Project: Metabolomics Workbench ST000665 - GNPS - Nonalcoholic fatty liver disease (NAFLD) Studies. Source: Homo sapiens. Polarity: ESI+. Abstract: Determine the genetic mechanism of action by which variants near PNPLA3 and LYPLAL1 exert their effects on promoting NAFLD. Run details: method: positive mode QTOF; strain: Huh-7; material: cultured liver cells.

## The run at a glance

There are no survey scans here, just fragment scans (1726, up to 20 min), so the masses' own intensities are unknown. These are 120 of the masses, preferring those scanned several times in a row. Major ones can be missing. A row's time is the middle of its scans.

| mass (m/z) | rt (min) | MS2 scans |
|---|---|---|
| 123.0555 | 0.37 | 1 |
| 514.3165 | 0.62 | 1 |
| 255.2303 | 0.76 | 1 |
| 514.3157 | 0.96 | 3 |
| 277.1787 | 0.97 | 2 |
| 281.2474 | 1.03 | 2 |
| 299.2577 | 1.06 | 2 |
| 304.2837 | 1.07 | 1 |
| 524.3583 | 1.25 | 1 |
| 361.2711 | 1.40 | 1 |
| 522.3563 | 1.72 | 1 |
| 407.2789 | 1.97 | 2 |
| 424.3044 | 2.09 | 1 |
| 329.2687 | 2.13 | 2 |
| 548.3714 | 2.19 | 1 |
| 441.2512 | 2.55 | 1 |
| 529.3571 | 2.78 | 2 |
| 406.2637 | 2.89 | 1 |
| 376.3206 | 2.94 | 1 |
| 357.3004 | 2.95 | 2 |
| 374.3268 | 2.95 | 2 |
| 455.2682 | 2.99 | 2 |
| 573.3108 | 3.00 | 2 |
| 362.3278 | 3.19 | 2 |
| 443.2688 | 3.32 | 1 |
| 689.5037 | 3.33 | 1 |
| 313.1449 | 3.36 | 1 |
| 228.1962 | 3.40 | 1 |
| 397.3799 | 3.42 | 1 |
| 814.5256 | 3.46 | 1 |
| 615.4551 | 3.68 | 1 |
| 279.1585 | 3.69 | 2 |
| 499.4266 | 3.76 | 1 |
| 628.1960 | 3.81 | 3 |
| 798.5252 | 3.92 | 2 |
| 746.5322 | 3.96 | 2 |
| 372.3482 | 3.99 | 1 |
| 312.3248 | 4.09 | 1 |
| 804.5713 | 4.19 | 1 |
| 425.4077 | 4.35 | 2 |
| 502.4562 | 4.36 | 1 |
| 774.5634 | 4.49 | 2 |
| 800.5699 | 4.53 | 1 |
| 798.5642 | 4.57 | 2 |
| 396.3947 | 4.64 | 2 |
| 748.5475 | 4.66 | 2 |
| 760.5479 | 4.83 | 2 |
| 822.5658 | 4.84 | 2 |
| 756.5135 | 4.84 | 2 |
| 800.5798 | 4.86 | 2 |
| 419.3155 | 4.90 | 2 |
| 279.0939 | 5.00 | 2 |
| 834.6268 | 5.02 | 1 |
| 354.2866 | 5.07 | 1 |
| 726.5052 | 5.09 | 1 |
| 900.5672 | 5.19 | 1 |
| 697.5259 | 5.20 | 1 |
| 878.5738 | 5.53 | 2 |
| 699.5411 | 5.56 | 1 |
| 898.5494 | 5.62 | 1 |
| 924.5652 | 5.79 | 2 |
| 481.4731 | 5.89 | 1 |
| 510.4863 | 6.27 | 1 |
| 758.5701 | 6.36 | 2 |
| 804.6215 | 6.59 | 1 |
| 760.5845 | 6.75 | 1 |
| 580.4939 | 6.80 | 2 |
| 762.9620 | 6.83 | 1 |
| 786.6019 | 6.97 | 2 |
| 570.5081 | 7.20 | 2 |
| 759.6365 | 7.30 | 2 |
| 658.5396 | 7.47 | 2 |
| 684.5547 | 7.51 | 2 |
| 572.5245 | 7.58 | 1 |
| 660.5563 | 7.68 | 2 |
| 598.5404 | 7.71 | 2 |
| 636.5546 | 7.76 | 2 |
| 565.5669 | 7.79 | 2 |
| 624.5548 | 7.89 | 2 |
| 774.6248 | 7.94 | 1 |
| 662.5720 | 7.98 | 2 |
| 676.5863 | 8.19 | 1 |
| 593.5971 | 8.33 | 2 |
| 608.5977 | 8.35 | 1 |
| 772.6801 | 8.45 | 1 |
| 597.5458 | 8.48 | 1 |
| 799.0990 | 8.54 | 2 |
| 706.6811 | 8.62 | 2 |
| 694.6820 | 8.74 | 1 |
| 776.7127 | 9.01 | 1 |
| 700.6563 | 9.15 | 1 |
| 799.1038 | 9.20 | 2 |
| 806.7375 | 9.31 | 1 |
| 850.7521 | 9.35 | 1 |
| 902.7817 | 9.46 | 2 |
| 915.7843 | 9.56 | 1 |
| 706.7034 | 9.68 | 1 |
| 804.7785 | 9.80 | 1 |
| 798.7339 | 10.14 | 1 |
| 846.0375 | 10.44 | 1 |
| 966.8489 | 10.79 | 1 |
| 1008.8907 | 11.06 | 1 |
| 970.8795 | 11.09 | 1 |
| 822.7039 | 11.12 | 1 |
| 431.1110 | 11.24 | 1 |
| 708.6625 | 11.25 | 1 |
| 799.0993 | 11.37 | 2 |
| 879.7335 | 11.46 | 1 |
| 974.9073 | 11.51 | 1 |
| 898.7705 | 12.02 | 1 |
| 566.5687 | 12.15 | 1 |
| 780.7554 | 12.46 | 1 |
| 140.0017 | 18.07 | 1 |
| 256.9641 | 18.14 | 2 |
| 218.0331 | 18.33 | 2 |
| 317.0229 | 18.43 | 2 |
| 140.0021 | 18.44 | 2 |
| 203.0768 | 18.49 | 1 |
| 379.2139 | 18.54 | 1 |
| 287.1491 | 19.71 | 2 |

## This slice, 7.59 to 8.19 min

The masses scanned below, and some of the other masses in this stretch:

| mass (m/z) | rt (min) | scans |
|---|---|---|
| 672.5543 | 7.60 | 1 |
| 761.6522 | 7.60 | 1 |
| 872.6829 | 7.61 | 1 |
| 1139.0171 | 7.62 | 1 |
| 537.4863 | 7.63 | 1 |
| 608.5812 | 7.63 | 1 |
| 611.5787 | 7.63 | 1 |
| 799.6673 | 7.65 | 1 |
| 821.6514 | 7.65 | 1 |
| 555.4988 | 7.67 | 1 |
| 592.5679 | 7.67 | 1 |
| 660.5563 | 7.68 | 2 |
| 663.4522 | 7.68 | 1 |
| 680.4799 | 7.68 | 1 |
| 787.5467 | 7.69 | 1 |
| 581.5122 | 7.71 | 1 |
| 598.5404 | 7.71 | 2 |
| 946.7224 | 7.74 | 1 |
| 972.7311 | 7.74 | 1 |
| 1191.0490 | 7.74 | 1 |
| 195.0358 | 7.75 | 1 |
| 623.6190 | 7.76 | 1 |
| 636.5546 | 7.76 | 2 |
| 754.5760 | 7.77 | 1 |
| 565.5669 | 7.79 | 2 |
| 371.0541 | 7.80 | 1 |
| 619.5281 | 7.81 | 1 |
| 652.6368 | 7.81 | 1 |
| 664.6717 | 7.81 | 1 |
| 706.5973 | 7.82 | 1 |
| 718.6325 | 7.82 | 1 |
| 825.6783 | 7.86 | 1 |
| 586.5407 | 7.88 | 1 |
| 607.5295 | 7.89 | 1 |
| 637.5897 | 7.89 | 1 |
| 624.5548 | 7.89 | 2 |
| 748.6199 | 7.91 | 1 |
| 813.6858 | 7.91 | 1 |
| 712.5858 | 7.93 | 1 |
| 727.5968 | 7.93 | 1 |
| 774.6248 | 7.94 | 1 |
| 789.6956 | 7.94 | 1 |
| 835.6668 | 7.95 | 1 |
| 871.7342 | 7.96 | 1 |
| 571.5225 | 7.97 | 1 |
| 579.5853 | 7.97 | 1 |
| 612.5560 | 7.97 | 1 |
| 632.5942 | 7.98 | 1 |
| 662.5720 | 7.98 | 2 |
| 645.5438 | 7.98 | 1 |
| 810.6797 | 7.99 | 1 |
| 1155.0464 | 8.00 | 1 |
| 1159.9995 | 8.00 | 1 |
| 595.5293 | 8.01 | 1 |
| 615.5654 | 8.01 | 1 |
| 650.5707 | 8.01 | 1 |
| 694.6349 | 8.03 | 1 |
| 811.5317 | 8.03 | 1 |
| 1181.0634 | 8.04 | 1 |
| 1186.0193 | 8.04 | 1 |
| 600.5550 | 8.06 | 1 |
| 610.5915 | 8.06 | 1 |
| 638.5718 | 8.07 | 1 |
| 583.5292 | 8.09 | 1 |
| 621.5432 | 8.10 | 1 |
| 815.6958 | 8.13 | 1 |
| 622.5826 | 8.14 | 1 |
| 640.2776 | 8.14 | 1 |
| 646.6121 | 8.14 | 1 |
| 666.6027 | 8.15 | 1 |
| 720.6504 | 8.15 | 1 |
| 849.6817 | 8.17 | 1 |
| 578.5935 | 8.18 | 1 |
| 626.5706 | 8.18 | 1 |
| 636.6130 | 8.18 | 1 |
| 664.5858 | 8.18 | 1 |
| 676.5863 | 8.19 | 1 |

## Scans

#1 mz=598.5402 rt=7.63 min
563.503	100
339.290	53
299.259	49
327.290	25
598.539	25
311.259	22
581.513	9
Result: Level 3: DG 33:1 | C36H68O5 | [M+NH4]+.
Annotated peaks:
m/z 299.259 C18H35O3+
m/z 311.259 C19H35O3+
m/z 327.290 C20H39O3+
m/z 339.290 C21H39O3+
m/z 563.503 C36H67O4+ loss of H2O + NH3
m/z 581.513 C36H69O5+ loss of NH3
m/z 598.539 C36H72NO5+ precursor

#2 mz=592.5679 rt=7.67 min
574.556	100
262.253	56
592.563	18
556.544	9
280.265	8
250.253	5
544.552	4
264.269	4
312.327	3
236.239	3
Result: Tentatively the lipid Cer 38:2;O2 (C38H73NO3, [M+H]+). Confidence 0.59.
Annotated peaks:
m/z 250.253 C17H32N+
m/z 262.253 C18H32N+
m/z 280.265 C18H34NO+
m/z 556.544 C38H70NO+ loss of 2 H2O
m/z 574.556 C38H72NO2+ loss of H2O
m/z 592.563 C38H74NO3+ precursor

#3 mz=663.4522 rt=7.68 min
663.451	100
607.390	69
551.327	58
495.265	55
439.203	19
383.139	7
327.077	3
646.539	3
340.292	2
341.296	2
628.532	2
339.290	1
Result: [M+H]+ of Tris(2,4-di-tert-butylphenyl)phosphate (C42H63O4P); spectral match. CC(C)(C)c1ccc(OP(=O)(Oc2ccc(C(C)(C)C)cc2C(C)(C)C)Oc2ccc(C(C)(C)C)cc2C(C)(C)C)c(C(C)(C)C)c1. Class: Organic acids and derivatives / Organic phosphoric acids and derivatives.
Annotated peaks:
m/z 383.139 C22H24O4P+
m/z 439.203 C26H32O4P+
m/z 495.265 C30H40O4P+
m/z 551.327 C34H48O4P+
m/z 607.390 C38H56O4P+ loss of C4H8
m/z 663.451 C42H64O4P+ precursor

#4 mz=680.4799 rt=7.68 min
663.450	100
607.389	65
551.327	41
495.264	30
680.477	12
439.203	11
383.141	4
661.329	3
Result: Elutes with scan 3, and the two masses fit one molecule, C42H63O4P, as [M+H]+ there and [M+NH4]+ here. The ion is then C42H67NO4P+.
Annotated peaks:
m/z 439.203 C26H32O4P+
m/z 495.264 C30H40O4P+
m/z 551.327 C34H48O4P+
m/z 607.389 C38H56O4P+ loss of C4H11N
m/z 680.477 C42H67NO4P+ precursor

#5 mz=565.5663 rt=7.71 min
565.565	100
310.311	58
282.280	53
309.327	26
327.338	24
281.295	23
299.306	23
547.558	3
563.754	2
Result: [M+H]+ of C36H72N2O2; probably N-[2-(hexadecanoylamino)ethyl]octadecanamide, CCCCCCCCCCCCCCCCCC(=O)NCCNC(=O)CCCCCCCCCCCCCCC or a near isomer. Confidence 0.73. Class: Fatty Acyls.
Annotated peaks:
m/z 281.295 C18H37N2+
m/z 282.280 C18H36NO+
m/z 299.306 C18H39N2O+
m/z 309.327 C20H41N2+
m/z 310.311 C20H40NO+
m/z 327.338 C20H43N2O+
m/z 547.558 C36H71N2O+ loss of H2O
m/z 565.565 C36H73N2O2+ precursor

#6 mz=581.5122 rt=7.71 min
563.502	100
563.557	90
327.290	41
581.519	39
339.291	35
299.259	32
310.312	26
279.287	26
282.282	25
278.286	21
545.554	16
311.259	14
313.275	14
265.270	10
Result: Comes out with scan 1, and together they fit one molecule, C36H68O5, as [M+NH4]+ there and [M+H]+ here. That would make the ion C36H69O5+.
Annotated peaks:
m/z 299.259 C18H35O3+
m/z 311.259 C19H35O3+
m/z 313.275 C19H37O3+
m/z 327.290 C20H39O3+
m/z 339.291 C21H39O3+
m/z 563.502 C36H67O4+ loss of H2O
m/z 581.519 C36H69O5+ precursor

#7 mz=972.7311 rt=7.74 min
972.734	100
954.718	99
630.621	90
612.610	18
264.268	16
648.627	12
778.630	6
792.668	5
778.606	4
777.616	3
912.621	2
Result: Composition C54H102NO13+; not identified further. Confidence 1.00. Class: Sphingolipids.
Annotated peaks:
m/z 264.268 C18H34N+
m/z 612.610 C42H78NO+
m/z 630.621 C42H80NO2+
m/z 648.627 C42H82NO3+
m/z 792.668 C48H90NO7+
m/z 972.734 C54H102NO13+ precursor

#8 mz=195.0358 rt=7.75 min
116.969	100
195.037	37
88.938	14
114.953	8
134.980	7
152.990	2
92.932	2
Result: Likely inorganic or metal-containing ion. Confidence 0.80.

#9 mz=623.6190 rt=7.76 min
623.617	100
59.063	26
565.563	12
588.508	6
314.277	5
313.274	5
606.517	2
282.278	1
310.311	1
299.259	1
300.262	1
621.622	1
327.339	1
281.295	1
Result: Best ion formula, uncertain: C38H79N4O2+. Another ion of the same compound would help confirm this.

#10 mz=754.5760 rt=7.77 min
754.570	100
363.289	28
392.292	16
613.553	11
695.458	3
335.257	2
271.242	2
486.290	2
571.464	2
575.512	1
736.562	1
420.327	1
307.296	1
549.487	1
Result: Tentatively the lipid PE O-38:4 (C43H80NO7P, [M+H]+). Confidence 0.59.
Annotated peaks:
m/z 271.242 C20H31+
m/z 335.257 C21H35O3+
m/z 363.289 C23H39O3+
m/z 392.292 C20H43NO4P+
m/z 420.327 C22H47NO4P+
m/z 613.553 C41H73O3+
m/z 736.562 C43H79NO6P+ loss of H2O
m/z 754.570 C43H81NO7P+ precursor

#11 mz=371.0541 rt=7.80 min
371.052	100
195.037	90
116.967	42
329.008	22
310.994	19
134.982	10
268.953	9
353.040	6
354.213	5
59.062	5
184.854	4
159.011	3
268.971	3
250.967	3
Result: Likely metal adduct ion. Confidence 0.78.

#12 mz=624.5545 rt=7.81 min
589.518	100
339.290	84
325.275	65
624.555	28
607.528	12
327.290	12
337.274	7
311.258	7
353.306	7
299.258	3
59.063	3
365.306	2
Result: [M+NH4]+ of DG 17:1_18:1, C38H70O5 (rule-based lipid annotation).
Annotated peaks:
m/z 311.258 C19H35O3+
m/z 325.275 C20H37O3+
m/z 327.290 C20H39O3+
m/z 337.274 C21H37O3+
m/z 339.290 C21H39O3+
m/z 353.306 C22H41O3+
m/z 589.518 C38H69O4+ loss of H2O + NH3
m/z 607.528 C38H71O5+ loss of NH3
m/z 624.555 C38H74NO5+ precursor

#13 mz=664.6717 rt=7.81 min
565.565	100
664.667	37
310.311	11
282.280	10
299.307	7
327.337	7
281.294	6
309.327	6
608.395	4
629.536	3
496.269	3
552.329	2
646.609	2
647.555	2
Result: Formula candidates: C42H86N3O2+, score 0.12. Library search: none.

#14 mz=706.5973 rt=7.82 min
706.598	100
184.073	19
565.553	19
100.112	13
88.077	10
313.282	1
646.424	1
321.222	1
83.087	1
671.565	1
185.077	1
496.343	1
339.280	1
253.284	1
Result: By mass alone: 100.112 C6H14N+, 88.077 C4H10NO+. No confident formula. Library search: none.

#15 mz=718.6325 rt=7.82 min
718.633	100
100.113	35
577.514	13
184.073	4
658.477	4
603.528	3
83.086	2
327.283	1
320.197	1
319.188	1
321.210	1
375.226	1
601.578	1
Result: By mass alone: 100.113 C6H14N+, 83.086 C6H11+. No confident formula. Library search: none.

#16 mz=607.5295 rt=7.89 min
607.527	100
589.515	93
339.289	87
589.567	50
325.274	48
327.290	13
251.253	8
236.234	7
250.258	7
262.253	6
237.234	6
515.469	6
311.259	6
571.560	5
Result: Comes out with scan 12, and the two masses fit one molecule, C38H70O5, as [M+NH4]+ there and [M+H]+ here. The ion is then C38H71O5+.
Annotated peaks:
m/z 311.259 C19H35O3+
m/z 325.274 C20H37O3+
m/z 327.290 C20H39O3+
m/z 339.289 C21H39O3+
m/z 515.469 C31H63O5+ loss of C7H8
m/z 607.527 C38H71O5+ precursor

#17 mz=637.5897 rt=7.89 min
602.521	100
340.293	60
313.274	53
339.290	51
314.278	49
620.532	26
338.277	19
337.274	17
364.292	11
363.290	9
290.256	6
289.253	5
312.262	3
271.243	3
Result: Best ion formula, uncertain: C39H77N2O4+. Much of the strong signal is not assigned to this ion.

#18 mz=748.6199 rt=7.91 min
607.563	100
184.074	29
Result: C42H87NO7P+; most likely C42H86NO7P as [M+H]+. No structure assigned. This scan alone may not settle the call. Confidence 0.75.
Annotated peaks:
m/z 184.074 C5H15NO4P+
m/z 607.563 C39H75O4+

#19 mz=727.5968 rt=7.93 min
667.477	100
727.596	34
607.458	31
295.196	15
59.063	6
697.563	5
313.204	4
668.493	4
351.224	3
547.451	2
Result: Best ion formula, uncertain: C45H79N2O5+. Another ion of the same compound would help confirm this. Much of the strong signal is not assigned to this ion.

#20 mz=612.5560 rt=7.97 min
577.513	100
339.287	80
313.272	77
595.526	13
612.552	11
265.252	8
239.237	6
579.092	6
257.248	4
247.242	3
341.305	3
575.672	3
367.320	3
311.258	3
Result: Composition C37H74NO5+; not identified further. Another ion of the same compound would help confirm this.

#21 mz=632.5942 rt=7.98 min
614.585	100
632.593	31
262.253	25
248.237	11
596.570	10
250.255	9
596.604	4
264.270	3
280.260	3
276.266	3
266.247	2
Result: C41H78NO3+; most likely C41H77NO3 as [M+H]+. No structure assigned. Confidence 0.98. Class: Sphingolipids.
Annotated peaks:
m/z 248.237 C17H30N+
m/z 250.255 C17H32N+
m/z 262.253 C18H32N+
m/z 614.585 C41H76NO2+ loss of H2O
m/z 632.593 C41H78NO3+ precursor

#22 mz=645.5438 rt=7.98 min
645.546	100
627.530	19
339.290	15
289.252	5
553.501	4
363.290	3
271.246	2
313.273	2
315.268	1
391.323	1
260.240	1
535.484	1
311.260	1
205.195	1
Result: Composition C41H73O5+; not identified further. Confidence 1.00. Class: Glycerolipids.
Annotated peaks:
m/z 205.195 C15H25+
m/z 289.252 C20H33O+
m/z 311.260 C19H35O3+
m/z 313.273 C19H37O3+
m/z 315.268 C22H35O+
m/z 339.290 C21H39O3+
m/z 363.290 C23H39O3+
m/z 391.323 C25H43O3+
m/z 553.501 C38H65O2+ loss of C3H8O3
m/z 645.546 C41H73O5+ precursor

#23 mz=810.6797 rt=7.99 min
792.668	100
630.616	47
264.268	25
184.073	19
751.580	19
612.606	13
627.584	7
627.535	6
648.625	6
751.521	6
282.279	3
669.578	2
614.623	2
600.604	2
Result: Tentatively the lipid HexCer 42:2;O2 (C48H91NO8, [M+H]+). Confidence 0.55.
Annotated peaks:
m/z 264.268 C18H34N+
m/z 630.616 C42H80NO2+
m/z 792.668 C48H90NO7+ loss of H2O

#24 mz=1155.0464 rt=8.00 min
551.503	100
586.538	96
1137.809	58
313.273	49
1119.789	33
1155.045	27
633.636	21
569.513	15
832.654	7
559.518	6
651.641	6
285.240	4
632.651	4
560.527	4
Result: Composition C70H140NO10+; not identified further. Another ion of the same compound would help confirm this. Much of the strong signal is not assigned to this ion.

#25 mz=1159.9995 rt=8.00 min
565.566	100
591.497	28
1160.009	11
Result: Best ion formula, uncertain: C70H136NaO10+. Another ion of the same compound would help confirm this. Much of the strong signal is not assigned to this ion.

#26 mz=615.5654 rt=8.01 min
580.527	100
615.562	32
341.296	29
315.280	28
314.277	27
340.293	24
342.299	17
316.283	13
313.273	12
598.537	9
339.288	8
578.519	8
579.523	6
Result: Formula candidates: C36H75N2O5+, score 0.63. The first would be C36H71NO5 as [M+NH4]+. Under C36H75N2O5+: assigned ions: 580.527 C36H70NO4+, 342.299 C20H40NO3+, 315.280 C21H35N2+, 313.273 C19H37O3+. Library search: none.

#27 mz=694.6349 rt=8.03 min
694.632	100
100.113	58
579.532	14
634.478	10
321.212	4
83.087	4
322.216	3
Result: By mass alone: 100.113 C6H14N+. Formula candidates: C43H84NO5+, score 0.71. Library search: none.

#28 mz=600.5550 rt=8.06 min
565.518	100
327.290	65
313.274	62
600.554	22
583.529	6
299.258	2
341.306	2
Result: DG 16:0_17:0, C36H70O5, [M+NH4]+; diacylglycerol by its class-specific fragments.
Annotated peaks:
m/z 313.274 C19H37O3+
m/z 327.290 C20H39O3+
m/z 565.518 C36H69O4+ loss of H2O + NH3
m/z 583.529 C36H71O5+ loss of NH3
m/z 600.554 C36H74NO5+ precursor

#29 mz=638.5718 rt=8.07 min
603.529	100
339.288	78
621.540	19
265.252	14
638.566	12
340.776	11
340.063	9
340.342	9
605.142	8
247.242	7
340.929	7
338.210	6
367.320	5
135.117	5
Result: Composition C39H76NO5+; not identified further. This scan alone may not settle the call.

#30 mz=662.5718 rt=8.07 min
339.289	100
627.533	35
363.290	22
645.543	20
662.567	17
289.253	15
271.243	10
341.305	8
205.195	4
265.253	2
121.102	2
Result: DG 18:1_20:3, C41H72O5, [M+NH4]+; diacylglycerol by its class-specific fragments.
Annotated peaks:
m/z 271.243 C20H31+
m/z 289.253 C20H33O+
m/z 339.289 C21H39O3+
m/z 341.305 C21H41O3+
m/z 363.290 C23H39O3+
m/z 627.533 C41H71O4+ loss of H2O + NH3
m/z 645.543 C41H73O5+ loss of NH3
m/z 662.567 C41H76NO5+ precursor

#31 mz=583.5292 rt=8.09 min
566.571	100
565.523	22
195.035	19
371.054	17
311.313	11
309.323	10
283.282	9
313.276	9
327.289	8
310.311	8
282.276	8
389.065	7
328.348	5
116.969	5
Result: Elutes with scan 28, and the two masses fit one molecule, C36H70O5, as [M+NH4]+ there and [M+H]+ here. That would make the ion C36H71O5+.

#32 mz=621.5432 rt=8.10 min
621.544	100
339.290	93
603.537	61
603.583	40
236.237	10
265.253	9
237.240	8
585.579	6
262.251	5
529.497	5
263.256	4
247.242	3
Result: Best ion formula, uncertain: C39H73O5+.
Annotated peaks:
m/z 265.253 C18H33O+
m/z 339.290 C21H39O3+
m/z 529.497 C36H65O2+ loss of C3H8O3
m/z 603.537 C39H71O4+ loss of H2O
m/z 621.544 C39H73O5+ precursor

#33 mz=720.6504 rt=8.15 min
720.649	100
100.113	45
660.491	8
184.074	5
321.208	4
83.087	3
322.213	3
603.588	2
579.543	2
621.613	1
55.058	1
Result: [M+H]+ of C45H85NO5; a weak lead is CCCCCCCCC=CCCCCCCCC(=O)OCC(COCCN(CC)CC)OC(=O)CCCCCCCC=CCCCCCCCC or something close to it. Confidence 0.66. Class: Glycerolipids.
Annotated peaks:
m/z 83.087 C6H11+
m/z 100.113 C6H14N+
m/z 321.208 C19H29O4+
m/z 603.588 C44H75+
m/z 720.649 C45H86NO5+ precursor

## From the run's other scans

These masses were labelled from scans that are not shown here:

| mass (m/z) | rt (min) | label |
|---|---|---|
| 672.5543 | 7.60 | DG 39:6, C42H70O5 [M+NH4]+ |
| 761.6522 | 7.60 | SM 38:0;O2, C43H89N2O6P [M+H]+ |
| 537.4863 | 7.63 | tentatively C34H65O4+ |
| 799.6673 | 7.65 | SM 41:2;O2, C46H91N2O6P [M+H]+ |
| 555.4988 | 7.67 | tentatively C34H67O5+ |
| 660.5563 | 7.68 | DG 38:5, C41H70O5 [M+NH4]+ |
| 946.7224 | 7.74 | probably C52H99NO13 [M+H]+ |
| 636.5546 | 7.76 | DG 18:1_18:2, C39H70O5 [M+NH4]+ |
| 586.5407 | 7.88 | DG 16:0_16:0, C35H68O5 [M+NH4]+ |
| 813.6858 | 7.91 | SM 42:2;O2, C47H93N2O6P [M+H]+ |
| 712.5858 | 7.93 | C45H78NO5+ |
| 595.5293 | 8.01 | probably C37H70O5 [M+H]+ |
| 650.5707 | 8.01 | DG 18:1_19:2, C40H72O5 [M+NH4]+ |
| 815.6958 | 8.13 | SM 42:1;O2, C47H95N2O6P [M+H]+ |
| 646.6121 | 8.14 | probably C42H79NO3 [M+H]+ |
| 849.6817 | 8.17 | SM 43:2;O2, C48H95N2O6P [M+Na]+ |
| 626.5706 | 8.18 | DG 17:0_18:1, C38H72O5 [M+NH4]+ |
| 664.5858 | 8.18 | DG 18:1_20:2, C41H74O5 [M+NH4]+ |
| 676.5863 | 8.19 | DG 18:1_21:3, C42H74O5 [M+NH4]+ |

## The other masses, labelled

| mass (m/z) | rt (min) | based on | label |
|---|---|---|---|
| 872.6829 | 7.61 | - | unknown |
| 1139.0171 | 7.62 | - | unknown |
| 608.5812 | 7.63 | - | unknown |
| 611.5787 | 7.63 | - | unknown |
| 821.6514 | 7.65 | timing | probably [M+Na]+ of the molecule that gives 799.6673 (SM 41:2;O2) |
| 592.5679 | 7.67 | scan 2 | tentatively Cer 38:2;O2, C38H73NO3 [M+H]+ |
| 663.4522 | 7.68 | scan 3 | putatively Tris(2,4-di-tert-butylphenyl)phosphate, C42H63O4P [M+H]+, usually a lab contaminant |
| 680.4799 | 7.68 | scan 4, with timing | probably [M+NH4]+ of the molecule that gives 663.4522 (putatively Tris(2,4-di-tert-butylphenyl)phosphate), usually a lab contaminant |
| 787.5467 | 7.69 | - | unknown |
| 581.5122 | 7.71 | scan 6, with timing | probably [M+H]+ of the molecule that gives 598.5404 (DG 33:1) |
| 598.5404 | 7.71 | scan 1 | DG 33:1, C36H68O5 [M+NH4]+ |
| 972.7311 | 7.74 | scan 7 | C54H102NO13+ |
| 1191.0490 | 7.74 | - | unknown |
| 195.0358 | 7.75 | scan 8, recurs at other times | probably an inorganic or metal-containing ion (perhaps background, or a peak's tail) |
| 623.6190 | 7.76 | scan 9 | tentatively C38H79N4O2+ |
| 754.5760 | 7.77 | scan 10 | tentatively PE O-38:4, C43H80NO7P [M+H]+ |
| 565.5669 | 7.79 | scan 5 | likely N-[2-(hexadecanoylamino)ethyl]octadecanamide or an isomer, C36H72N2O2 [M+H]+, usually a lab contaminant |
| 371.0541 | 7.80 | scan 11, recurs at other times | probably a metal adduct ion (perhaps background, or a peak's tail) |
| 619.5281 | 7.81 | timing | probably [M+H]+ of the molecule that gives 636.5546 (DG 18:1_18:2) |
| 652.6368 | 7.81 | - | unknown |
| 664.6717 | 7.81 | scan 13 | unknown |
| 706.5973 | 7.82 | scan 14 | unknown |
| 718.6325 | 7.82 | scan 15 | unknown |
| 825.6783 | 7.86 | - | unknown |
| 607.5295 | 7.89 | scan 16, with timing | probably [M+H]+ of the molecule that gives 624.5548 (DG 17:1_18:1) |
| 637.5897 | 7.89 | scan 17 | tentatively C39H77N2O4+ (the spectrum may be mixed) |
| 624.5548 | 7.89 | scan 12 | DG 17:1_18:1, C38H70O5 [M+NH4]+ |
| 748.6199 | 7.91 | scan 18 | probably C42H86NO7P [M+H]+ |
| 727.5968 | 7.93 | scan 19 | tentatively C45H79N2O5+ (the spectrum may be mixed) |
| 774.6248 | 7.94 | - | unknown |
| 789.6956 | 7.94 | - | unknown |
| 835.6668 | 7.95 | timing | probably [M+Na]+ of the molecule that gives 813.6858 (SM 42:2;O2) |
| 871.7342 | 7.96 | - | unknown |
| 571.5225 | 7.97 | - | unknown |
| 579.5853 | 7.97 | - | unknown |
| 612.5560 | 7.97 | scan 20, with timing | probably [M+NH4]+ of the molecule that gives 595.5293 (C37H70O5) |
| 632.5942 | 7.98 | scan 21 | probably C41H77NO3 [M+H]+ |
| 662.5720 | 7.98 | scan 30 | DG 18:1_20:3, C41H72O5 [M+NH4]+ |
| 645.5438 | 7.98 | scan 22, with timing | probably [M+H]+ of the molecule that gives 662.5720 (DG 18:1_20:3) |
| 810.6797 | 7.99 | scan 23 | tentatively HexCer 42:2;O2, C48H91NO8 [M+H]+ |
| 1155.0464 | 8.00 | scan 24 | probably C70H140NO10+ (the spectrum may be mixed) |
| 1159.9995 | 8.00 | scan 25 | tentatively C70H136NaO10+ (the spectrum may be mixed) |
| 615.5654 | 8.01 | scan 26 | unknown |
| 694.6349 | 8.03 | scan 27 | unknown |
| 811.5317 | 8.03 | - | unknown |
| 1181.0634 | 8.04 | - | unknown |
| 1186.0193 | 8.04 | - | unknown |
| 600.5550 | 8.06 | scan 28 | DG 16:0_17:0, C36H70O5 [M+NH4]+ |
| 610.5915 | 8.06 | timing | probably [M+H-2H2O]+ of the molecule that gives 646.6121 (C42H79NO3) |
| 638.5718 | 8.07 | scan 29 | probably C39H76NO5+ |
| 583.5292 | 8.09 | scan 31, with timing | probably [M+H]+ of the molecule that gives 600.5550 (DG 16:0_17:0) |
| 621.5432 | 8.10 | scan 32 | tentatively C39H73O5+ |
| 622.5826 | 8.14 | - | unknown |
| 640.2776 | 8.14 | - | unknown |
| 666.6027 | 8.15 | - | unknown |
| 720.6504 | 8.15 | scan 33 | tentatively CCCCCCCCC=CCCCCCCCC(=O)OCC(COCCN(CC)CC)OC(=O)CCCCCCCC=CCCCCCCCC or an isomer, C45H85NO5 [M+H]+ |
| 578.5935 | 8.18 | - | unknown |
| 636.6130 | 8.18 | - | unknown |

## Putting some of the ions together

- At 7.65 min, 2 masses probably come from one molecule, SM 41:2;O2 (C46H91N2O6P): 799.6673 [M+H]+ and 821.6514 [M+Na]+.
- At 7.68 min, 2 masses probably come from one molecule, putatively Tris(2,4-di-tert-butylphenyl)phosphate (C42H63O4P), usually a lab contaminant: 663.4522 [M+H]+ and 680.4799 [M+NH4]+.
- At 7.71 min, 2 masses probably come from one molecule, DG 33:1 (C36H68O5): 598.5404 [M+NH4]+ and 581.5122 [M+H]+.
- At 7.76 min, 2 masses probably come from one molecule, DG 18:1_18:2 (C39H70O5): 636.5546 [M+NH4]+ and 619.5281 [M+H]+.
- At 7.89 min, 2 masses probably come from one molecule, DG 17:1_18:1 (C38H70O5): 624.5548 [M+NH4]+ and 607.5295 [M+H]+.
- At 7.91 min, 2 masses probably come from one molecule, SM 42:2;O2 (C47H93N2O6P): 813.6858 [M+H]+ and 835.6668 [M+Na]+.
- At 7.98 min, 2 masses probably come from one molecule, DG 18:1_20:3 (C41H72O5): 662.5720 [M+NH4]+ and 645.5438 [M+H]+.
- At 8.01 min, 2 masses probably come from one molecule, C37H70O5: 595.5293 [M+H]+ and 612.5560 [M+NH4]+.
- At 8.06 min, 2 masses probably come from one molecule, DG 16:0_17:0 (C36H70O5): 600.5550 [M+NH4]+ and 583.5292 [M+H]+.
- At 8.14 min, 2 masses probably come from one molecule, C42H79NO3: 646.6121 [M+H]+ and 610.5915 [M+H-2H2O]+.